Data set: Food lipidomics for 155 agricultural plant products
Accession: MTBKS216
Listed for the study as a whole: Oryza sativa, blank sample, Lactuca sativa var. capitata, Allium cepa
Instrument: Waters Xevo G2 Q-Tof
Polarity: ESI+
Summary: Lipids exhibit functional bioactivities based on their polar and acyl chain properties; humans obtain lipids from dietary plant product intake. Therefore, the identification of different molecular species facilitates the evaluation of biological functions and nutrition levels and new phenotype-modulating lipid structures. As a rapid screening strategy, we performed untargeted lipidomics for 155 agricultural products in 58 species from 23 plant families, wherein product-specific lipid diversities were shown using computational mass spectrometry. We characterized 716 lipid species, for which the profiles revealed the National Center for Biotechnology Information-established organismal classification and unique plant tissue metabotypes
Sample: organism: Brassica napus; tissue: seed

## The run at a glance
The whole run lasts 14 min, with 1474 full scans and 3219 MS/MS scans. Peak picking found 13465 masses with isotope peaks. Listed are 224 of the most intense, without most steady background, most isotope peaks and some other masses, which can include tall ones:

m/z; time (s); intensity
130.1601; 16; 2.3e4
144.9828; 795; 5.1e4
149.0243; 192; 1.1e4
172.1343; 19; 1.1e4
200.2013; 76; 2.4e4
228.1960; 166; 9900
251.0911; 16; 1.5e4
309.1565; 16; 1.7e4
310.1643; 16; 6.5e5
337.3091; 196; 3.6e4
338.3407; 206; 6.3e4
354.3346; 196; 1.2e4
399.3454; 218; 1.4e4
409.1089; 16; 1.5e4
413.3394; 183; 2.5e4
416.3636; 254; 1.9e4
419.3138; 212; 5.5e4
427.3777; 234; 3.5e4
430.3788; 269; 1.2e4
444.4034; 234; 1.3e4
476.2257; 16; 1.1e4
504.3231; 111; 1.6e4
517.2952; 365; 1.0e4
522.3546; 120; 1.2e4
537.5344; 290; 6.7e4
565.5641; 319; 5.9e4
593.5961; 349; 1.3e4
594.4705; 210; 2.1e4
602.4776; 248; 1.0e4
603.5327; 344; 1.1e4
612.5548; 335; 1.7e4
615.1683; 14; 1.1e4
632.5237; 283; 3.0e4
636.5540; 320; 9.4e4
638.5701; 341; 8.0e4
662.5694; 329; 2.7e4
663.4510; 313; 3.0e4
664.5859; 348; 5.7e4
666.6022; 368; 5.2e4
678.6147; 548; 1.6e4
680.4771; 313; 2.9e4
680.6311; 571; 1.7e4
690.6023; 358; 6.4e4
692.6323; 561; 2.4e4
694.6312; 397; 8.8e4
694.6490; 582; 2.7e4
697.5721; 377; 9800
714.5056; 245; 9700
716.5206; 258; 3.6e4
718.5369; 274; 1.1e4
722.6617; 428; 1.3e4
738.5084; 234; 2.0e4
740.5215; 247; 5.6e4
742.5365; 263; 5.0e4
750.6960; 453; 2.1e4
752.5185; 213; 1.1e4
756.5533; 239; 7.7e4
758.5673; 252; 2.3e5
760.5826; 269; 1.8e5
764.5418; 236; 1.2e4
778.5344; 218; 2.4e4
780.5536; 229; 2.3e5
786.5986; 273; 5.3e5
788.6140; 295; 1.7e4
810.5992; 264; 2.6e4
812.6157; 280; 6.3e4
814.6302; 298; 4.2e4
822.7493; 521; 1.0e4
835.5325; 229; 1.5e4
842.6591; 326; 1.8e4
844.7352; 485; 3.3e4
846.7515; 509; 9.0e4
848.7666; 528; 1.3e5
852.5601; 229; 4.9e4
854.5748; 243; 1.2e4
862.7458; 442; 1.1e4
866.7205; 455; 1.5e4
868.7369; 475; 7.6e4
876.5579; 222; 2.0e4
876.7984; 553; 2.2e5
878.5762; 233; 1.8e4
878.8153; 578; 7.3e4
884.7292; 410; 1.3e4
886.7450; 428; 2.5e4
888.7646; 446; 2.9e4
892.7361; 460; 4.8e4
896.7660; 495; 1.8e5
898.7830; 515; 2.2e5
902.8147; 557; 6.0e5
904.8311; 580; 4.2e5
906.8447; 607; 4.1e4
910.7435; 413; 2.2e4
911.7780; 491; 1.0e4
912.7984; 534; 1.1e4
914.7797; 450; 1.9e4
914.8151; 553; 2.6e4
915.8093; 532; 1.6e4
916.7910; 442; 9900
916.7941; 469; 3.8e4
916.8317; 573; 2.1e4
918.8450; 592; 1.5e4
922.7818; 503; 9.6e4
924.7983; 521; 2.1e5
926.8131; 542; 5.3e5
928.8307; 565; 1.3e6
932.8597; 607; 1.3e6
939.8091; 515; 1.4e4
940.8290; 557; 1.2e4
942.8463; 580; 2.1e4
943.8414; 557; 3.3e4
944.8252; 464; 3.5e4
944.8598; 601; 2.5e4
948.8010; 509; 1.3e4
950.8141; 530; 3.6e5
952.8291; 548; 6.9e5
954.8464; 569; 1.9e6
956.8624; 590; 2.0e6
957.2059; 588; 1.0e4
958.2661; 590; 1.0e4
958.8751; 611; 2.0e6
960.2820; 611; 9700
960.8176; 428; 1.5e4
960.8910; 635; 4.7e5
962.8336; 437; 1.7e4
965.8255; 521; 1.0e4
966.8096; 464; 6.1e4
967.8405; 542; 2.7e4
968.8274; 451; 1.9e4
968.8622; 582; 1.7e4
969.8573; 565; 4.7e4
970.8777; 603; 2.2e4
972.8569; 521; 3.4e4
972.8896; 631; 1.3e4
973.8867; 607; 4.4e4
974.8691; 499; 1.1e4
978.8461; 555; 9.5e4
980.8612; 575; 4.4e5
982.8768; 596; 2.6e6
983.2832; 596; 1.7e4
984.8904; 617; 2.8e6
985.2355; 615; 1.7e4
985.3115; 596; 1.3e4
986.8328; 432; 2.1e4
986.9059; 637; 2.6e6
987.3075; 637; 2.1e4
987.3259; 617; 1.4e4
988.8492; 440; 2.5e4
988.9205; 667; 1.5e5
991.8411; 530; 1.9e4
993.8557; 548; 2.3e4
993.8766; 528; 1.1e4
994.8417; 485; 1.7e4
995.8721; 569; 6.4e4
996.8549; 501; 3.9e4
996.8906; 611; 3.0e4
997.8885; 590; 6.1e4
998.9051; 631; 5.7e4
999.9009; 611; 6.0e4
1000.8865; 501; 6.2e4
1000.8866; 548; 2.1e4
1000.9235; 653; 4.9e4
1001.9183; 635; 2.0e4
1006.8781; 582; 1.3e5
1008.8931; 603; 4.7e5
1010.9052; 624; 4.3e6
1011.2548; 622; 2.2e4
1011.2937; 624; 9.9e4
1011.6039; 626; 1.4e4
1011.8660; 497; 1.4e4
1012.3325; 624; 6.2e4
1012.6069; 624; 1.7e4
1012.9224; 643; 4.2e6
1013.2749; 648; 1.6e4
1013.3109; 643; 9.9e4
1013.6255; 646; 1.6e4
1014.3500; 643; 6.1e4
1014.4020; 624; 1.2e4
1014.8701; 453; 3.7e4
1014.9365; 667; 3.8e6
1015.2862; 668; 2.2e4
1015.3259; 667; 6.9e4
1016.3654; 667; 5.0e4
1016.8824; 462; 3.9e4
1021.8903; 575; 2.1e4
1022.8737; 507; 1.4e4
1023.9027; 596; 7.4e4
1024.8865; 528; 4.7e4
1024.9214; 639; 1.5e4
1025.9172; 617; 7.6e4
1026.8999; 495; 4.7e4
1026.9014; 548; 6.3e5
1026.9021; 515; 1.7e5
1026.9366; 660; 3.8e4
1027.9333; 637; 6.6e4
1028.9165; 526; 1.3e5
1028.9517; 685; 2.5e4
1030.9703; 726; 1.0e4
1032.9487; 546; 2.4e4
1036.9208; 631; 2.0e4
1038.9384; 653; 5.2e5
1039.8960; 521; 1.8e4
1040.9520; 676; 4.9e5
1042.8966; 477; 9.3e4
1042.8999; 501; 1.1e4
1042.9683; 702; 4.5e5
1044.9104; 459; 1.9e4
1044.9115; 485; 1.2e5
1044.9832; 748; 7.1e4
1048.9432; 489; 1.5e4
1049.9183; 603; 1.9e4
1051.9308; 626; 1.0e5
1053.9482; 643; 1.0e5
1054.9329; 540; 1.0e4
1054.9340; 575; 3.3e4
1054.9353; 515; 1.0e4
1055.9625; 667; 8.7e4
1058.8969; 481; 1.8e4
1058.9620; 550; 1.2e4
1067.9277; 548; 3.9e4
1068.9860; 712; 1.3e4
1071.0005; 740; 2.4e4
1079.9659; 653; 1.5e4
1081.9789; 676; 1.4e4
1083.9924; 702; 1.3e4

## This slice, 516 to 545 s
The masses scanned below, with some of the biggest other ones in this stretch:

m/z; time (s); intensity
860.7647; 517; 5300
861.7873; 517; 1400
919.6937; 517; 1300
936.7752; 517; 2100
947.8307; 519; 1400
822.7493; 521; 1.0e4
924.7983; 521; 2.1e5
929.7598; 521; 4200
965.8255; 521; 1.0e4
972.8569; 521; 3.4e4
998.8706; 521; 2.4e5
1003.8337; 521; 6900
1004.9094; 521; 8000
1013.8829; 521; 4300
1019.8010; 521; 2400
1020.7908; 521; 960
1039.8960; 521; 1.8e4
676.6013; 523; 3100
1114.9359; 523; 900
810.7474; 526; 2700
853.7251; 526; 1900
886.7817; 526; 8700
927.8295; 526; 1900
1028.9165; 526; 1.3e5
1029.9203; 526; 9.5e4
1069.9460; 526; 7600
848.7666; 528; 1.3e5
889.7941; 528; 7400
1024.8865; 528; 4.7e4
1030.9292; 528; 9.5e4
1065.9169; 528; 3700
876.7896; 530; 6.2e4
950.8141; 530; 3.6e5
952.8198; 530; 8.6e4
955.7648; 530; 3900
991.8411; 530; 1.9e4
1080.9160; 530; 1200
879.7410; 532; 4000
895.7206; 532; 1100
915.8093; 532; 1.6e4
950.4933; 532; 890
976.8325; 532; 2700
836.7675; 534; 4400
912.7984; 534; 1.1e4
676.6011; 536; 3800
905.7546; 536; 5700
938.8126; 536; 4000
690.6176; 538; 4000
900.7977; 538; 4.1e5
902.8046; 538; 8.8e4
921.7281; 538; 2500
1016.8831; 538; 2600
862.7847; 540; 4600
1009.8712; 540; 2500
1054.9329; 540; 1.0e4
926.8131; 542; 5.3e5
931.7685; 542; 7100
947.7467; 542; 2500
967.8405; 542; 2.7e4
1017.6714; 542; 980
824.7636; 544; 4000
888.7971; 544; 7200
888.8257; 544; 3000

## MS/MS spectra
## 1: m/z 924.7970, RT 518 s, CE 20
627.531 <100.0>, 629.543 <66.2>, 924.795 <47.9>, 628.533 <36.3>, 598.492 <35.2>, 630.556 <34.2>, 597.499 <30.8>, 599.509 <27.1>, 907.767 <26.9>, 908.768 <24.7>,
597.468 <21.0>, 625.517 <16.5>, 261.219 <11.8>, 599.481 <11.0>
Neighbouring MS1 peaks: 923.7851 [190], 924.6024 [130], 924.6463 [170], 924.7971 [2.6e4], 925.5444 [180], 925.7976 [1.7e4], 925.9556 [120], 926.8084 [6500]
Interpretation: Ion formula C59H106NO6+; adduct and structure open.

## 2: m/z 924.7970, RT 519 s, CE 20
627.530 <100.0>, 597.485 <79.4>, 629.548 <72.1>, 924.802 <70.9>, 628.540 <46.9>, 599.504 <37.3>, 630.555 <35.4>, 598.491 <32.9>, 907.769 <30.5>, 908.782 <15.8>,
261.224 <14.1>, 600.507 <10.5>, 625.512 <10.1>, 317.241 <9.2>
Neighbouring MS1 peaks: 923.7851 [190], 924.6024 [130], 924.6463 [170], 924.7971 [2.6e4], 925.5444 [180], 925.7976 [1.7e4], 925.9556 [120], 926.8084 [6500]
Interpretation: [M+NH4]+ of TG 56:6, C59H102O6 (rule-based lipid annotation).

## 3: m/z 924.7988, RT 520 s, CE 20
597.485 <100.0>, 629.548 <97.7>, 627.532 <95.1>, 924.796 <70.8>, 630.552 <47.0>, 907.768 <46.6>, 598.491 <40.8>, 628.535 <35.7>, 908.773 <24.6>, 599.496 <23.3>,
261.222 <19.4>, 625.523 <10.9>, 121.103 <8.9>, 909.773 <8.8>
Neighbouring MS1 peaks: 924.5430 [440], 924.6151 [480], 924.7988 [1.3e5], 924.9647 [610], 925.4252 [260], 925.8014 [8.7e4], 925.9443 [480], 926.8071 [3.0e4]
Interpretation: Ion formula C59H106NO6+; adduct and structure open.

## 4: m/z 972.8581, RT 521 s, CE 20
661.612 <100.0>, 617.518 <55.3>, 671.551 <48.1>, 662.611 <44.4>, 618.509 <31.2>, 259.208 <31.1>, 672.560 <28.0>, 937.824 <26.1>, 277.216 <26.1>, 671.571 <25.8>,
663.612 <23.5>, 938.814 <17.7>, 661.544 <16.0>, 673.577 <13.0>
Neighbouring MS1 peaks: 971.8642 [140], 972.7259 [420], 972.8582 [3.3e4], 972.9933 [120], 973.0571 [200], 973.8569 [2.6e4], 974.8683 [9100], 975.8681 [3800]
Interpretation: Ion formula probably C61H114NO7+.

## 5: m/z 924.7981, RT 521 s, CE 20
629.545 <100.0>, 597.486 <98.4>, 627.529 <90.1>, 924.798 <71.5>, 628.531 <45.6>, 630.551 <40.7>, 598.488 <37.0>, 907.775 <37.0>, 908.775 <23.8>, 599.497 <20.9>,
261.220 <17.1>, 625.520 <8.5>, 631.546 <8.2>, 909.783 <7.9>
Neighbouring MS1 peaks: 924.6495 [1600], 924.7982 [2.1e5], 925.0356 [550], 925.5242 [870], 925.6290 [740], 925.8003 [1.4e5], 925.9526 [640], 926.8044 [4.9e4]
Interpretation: Losses from the precursor: NH3 to 907.775. Ion formula C59H106NO6+; adduct and structure open.

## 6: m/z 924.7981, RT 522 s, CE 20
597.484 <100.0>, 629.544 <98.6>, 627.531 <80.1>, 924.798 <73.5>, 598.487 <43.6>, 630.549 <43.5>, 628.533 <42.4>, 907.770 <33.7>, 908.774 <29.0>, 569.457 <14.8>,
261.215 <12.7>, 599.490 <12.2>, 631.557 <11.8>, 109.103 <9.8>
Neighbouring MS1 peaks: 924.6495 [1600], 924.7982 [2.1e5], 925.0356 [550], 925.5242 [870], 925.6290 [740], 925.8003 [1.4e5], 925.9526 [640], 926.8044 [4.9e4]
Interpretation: Ion formula C59H106NO6+; adduct and structure open.

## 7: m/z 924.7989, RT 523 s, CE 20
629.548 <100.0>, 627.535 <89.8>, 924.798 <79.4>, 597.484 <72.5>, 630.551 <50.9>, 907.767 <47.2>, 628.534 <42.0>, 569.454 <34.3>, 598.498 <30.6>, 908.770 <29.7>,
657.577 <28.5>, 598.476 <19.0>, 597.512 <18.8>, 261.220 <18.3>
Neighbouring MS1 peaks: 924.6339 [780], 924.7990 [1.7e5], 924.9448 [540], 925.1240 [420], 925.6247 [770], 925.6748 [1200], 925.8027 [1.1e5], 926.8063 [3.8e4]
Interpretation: Ion formula C59H106NO6+; adduct and structure open.

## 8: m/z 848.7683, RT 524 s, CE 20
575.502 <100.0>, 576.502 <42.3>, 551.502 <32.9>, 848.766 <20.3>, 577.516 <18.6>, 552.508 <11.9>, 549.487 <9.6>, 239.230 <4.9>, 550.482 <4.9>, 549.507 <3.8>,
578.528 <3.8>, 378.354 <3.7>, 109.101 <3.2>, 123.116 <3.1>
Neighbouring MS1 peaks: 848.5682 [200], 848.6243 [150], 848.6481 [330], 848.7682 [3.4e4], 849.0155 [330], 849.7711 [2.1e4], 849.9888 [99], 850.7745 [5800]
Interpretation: Ion formula C53H102NO6+; adduct and structure open.

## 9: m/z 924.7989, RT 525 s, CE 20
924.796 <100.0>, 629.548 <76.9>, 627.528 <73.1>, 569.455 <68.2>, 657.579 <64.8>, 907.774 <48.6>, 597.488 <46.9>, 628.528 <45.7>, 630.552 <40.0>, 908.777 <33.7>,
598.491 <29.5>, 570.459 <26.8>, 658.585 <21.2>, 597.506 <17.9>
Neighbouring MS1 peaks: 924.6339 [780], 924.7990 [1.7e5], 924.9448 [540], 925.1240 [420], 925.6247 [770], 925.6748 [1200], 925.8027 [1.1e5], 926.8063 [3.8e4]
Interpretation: Ion formula C59H106NO6+; adduct and structure open.

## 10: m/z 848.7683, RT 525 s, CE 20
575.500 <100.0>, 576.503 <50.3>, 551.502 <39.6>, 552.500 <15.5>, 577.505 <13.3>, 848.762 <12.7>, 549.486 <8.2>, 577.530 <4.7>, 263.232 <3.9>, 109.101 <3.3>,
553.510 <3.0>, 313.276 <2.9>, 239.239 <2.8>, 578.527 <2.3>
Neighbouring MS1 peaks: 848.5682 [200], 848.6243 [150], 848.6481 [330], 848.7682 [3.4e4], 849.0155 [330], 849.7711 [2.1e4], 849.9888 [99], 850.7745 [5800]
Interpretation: triacylglycerol; TG 50:2; C53H98O6; [M+NH4]+.

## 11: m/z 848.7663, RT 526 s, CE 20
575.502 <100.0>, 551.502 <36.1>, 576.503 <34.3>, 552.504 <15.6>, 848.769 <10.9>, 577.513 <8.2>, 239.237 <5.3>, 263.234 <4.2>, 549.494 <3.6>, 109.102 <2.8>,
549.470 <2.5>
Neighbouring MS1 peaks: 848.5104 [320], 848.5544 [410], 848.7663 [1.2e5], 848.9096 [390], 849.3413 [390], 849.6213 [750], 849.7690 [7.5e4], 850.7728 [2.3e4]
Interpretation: Lipid: TG 50:2 (C53H98O6, [M+NH4]+).

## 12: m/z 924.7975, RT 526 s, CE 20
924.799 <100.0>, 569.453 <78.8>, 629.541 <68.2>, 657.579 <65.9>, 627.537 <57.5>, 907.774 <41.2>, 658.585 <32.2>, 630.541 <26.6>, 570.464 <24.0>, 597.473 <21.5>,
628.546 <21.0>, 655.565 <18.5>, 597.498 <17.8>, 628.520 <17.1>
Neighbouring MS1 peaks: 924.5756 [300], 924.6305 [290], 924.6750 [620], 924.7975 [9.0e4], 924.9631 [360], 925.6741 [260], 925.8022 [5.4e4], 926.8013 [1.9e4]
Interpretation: Ion formula C59H106NO6+; adduct and structure open.

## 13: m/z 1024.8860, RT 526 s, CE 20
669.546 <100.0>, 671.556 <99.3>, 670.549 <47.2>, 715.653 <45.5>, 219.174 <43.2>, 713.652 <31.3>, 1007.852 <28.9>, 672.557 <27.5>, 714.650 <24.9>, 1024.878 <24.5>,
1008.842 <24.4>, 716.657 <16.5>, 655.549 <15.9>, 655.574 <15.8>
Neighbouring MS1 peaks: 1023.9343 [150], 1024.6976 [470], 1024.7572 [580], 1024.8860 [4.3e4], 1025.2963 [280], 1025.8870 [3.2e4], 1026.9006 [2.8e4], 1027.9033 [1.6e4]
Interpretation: No confident formula. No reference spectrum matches. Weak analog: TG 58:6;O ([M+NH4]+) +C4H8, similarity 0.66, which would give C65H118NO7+.

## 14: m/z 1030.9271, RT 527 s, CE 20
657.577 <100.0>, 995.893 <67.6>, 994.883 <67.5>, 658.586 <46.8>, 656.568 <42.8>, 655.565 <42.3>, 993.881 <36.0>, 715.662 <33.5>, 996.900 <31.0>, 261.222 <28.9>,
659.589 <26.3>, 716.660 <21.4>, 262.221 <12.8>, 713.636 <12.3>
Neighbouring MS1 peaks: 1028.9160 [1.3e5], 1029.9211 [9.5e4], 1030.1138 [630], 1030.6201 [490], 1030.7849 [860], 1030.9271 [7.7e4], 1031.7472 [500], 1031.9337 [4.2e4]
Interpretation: Losses from the precursor: H2O + NH3 to 995.893. Ion formula probably C65H122NO7+. The selected precursor is its M+2 isotope peak.

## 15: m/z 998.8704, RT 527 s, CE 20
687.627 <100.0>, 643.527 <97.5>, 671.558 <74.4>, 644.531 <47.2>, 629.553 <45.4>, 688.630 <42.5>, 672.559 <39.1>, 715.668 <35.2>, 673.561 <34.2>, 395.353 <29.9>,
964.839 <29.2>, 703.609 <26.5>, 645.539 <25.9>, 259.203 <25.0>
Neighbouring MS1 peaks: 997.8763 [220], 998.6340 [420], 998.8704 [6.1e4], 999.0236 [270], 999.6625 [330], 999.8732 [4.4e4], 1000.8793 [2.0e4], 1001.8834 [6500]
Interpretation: Ion formula C63H116NO7+; adduct and structure open.

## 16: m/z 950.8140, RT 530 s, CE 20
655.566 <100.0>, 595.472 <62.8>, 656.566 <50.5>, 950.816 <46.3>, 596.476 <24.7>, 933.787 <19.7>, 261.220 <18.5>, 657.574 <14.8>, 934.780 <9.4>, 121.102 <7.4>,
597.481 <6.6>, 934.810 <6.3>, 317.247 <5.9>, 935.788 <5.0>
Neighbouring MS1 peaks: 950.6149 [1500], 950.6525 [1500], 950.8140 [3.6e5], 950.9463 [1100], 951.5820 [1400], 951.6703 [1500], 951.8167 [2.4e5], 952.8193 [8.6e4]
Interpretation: triacylglycerol; TG 58:7; C61H104O6; [M+NH4]+. Only the total of carbons and double bonds is known.

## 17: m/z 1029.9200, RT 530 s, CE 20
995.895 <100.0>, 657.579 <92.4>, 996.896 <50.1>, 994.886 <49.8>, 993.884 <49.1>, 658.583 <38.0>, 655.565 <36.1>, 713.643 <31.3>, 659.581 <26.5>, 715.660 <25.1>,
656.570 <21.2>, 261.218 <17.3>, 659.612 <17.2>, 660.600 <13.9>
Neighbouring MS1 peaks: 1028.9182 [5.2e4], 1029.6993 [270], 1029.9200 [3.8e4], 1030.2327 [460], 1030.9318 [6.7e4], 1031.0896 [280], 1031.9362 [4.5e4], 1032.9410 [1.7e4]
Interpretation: Losses from the precursor: H2O + NH3 to 994.886. Ion formula probably C65H122NO7+. The selected precursor is its M+1 isotope peak.

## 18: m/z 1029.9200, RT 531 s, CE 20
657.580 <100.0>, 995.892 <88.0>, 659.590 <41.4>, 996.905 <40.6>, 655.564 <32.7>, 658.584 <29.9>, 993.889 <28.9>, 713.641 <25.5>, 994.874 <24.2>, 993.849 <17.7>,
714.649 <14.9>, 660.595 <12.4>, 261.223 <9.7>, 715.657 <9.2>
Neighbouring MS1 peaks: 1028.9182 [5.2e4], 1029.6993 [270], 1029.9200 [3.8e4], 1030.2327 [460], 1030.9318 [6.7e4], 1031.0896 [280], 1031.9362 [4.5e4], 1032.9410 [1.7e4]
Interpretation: Ion formula probably C65H122NO7+. The selected precursor is its M+1 isotope peak.

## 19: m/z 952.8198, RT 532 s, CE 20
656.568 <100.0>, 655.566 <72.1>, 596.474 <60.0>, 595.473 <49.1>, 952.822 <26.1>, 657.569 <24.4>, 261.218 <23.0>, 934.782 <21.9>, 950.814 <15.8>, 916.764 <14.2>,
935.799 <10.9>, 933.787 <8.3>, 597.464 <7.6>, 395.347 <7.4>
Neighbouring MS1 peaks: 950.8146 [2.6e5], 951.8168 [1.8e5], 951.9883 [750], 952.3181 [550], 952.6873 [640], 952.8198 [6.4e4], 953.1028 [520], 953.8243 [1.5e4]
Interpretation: Losses from the precursor: NH3 to 935.799. Ion formula probably C61H108NO6+. The selected precursor is its M+2 isotope peak.

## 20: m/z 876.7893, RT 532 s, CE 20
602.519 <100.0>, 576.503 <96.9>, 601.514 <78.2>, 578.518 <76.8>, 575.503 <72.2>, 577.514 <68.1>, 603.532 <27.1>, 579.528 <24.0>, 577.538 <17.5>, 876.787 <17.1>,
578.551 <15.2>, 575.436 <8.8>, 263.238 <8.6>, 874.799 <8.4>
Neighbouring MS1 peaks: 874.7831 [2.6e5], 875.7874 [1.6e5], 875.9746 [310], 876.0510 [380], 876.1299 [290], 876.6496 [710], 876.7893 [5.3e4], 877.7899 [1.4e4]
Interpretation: Ion formula C55H104NO6+; adduct and structure open. The selected precursor is its M+2 isotope peak.

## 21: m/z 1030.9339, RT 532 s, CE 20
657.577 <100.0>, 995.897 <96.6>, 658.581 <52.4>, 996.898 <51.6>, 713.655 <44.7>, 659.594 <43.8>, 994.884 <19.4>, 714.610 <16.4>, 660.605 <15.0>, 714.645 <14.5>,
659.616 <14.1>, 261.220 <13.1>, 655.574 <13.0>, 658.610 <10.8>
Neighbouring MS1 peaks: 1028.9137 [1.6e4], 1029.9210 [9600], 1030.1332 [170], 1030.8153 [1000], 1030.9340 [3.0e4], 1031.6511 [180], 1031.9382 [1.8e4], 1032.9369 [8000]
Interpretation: Losses from the precursor: H2O + NH3 to 995.897. Ion formula probably C65H124NO7+.

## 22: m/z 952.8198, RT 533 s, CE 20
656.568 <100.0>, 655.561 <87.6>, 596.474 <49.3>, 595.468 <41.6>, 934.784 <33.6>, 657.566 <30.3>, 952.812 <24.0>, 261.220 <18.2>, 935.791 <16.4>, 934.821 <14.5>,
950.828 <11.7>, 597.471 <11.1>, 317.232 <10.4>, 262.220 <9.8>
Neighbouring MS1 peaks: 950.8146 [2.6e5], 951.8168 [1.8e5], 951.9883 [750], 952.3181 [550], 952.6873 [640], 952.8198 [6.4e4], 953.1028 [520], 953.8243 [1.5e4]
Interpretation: Ion formula probably C61H108NO6+. The selected precursor is its M+2 isotope peak.

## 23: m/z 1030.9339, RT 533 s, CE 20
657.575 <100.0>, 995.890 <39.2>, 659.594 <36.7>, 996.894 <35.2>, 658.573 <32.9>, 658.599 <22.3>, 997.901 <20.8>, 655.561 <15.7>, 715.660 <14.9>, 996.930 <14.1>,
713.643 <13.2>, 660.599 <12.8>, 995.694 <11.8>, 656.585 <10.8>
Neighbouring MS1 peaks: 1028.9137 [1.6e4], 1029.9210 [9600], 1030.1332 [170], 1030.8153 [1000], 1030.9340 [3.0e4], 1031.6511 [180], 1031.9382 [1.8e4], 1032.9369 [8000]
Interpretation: Ion formula probably C65H124NO7+.

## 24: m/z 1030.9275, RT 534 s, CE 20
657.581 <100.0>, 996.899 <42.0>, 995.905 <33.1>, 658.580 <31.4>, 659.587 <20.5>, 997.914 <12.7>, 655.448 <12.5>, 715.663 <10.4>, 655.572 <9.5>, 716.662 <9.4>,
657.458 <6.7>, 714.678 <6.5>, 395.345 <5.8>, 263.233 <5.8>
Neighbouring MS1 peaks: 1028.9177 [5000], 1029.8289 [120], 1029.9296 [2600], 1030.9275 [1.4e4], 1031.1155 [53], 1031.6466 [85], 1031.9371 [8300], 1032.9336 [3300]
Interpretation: Ion formula probably C65H124NO7+. A better scan would help confirm this.

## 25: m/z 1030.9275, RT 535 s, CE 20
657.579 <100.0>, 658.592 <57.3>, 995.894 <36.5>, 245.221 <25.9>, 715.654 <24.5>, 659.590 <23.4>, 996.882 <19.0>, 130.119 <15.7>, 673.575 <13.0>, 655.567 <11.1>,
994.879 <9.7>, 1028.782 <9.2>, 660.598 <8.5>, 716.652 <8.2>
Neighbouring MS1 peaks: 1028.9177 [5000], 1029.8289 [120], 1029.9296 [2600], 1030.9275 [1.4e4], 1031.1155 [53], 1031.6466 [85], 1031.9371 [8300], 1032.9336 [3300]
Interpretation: Losses from the precursor: H2O + NH3 to 995.894. Ion formula probably C65H124NO7+.

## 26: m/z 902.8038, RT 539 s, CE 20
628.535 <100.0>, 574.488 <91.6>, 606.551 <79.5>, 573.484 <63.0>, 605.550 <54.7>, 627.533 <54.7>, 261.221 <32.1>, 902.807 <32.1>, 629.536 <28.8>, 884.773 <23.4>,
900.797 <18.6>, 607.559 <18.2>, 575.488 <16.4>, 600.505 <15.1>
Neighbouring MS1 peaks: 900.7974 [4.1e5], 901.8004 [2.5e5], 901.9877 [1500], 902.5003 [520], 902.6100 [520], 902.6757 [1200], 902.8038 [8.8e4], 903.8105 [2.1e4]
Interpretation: Ion formula C57H106NO6+; adduct and structure open. The selected precursor is its M+2 isotope peak.

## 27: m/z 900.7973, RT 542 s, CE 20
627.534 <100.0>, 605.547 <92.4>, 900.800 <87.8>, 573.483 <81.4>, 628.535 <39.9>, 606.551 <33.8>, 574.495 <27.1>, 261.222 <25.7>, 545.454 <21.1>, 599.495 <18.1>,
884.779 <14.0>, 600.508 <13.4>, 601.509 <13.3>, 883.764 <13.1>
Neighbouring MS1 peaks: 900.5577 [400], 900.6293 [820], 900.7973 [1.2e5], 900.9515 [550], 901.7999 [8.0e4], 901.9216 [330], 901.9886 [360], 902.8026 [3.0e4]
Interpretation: Level 3: TG 54:4 | C57H102O6 | [M+NH4]+.

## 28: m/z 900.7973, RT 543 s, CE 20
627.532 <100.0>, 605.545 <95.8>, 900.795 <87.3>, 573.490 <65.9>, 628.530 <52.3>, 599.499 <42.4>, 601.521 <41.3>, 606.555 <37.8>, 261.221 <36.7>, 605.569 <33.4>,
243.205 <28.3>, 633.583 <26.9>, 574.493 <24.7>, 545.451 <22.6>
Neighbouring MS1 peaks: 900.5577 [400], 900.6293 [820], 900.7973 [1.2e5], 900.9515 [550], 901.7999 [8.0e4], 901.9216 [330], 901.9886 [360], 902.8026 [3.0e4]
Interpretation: Precursor ion composition C57H106NO6+; no structure assigned.

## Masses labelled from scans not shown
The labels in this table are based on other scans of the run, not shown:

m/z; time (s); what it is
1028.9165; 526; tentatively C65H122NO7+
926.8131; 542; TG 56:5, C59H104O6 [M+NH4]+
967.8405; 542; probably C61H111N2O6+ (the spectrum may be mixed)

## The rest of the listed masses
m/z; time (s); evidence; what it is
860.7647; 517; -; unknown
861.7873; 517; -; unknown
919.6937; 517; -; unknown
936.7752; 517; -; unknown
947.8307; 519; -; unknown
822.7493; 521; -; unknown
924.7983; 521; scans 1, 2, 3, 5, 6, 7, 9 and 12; TG 56:6, C59H102O6 [M+NH4]+
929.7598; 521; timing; probably [M+Na]+ of the molecule that gives 924.7983 (TG 56:6)
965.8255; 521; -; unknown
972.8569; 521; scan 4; tentatively C61H114NO7+
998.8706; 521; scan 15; C63H116NO7+, which with 1003.8337 and 1019.8010 fits [M+NH4]+ of C63H112O7
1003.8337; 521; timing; probably [M+Na]+ of the molecule that gives 998.8706 (C63H112O7)
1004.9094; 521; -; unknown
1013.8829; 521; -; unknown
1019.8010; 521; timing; probably [M+K]+ of the molecule that gives 998.8706 (C63H112O7)
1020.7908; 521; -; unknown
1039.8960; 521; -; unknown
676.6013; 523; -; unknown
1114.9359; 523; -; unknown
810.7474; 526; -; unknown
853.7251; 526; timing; probably [M+Na]+ of the molecule that gives 848.7666 (TG 50:2)
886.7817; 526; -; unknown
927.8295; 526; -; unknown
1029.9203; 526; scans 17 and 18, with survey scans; probably an isotope peak of 1028.9165
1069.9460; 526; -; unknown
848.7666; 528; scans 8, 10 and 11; TG 50:2, C53H98O6 [M+NH4]+
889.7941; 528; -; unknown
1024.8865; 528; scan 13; unknown
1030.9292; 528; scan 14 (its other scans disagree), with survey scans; probably an isotope peak of 1028.9165
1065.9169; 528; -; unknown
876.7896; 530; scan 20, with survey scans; probably an isotope peak of 874.7830
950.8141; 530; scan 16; TG 58:7, C61H104O6 [M+NH4]+
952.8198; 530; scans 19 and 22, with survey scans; probably an isotope peak of 950.8141
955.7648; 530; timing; probably [M+Na]+ of the molecule that gives 950.8141 (TG 58:7)
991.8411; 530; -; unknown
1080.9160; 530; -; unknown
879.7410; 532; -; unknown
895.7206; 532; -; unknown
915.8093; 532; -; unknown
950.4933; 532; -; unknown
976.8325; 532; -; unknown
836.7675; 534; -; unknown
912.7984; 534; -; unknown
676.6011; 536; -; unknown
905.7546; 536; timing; probably [M+Na]+ of the molecule that gives 900.7977 (TG 54:4)
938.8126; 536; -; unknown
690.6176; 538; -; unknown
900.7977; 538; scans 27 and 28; TG 54:4, C57H102O6 [M+NH4]+
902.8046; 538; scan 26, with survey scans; probably an isotope peak of 900.7977
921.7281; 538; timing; probably [M+K]+ of the molecule that gives 900.7977 (TG 54:4)
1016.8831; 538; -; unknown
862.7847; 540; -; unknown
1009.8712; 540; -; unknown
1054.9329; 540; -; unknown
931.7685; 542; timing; probably [M+Na]+ of the molecule that gives 926.8131 (TG 56:5)
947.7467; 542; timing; probably [M+K]+ of the molecule that gives 926.8131 (TG 56:5)
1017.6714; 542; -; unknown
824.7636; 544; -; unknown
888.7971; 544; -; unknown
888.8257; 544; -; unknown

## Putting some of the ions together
- At 521 s, 2 masses probably come from one molecule, TG 56:6 (C59H102O6): 924.7983 [M+NH4]+ and 929.7598 [M+Na]+.
- At 521 s, 3 masses probably come from one molecule, C63H112O7: 998.8706 [M+NH4]+, 1003.8337 [M+Na]+ and 1019.8010 [M+K]+.
- At 528 s, 2 masses probably come from one molecule, TG 50:2 (C53H98O6): 848.7666 [M+NH4]+ and 853.7251 [M+Na]+.
- At 530 s, 2 masses probably come from one molecule, TG 58:7 (C61H104O6): 950.8141 [M+NH4]+ and 955.7648 [M+Na]+.
- At 538 s, 3 masses probably come from one molecule, TG 54:4 (C57H102O6): 900.7977 [M+NH4]+, 905.7546 [M+Na]+ and 921.7281 [M+K]+.
- At 542 s, 3 masses probably come from one molecule, TG 56:5 (C59H104O6): 926.8131 [M+NH4]+, 931.7685 [M+Na]+ and 947.7467 [M+K]+.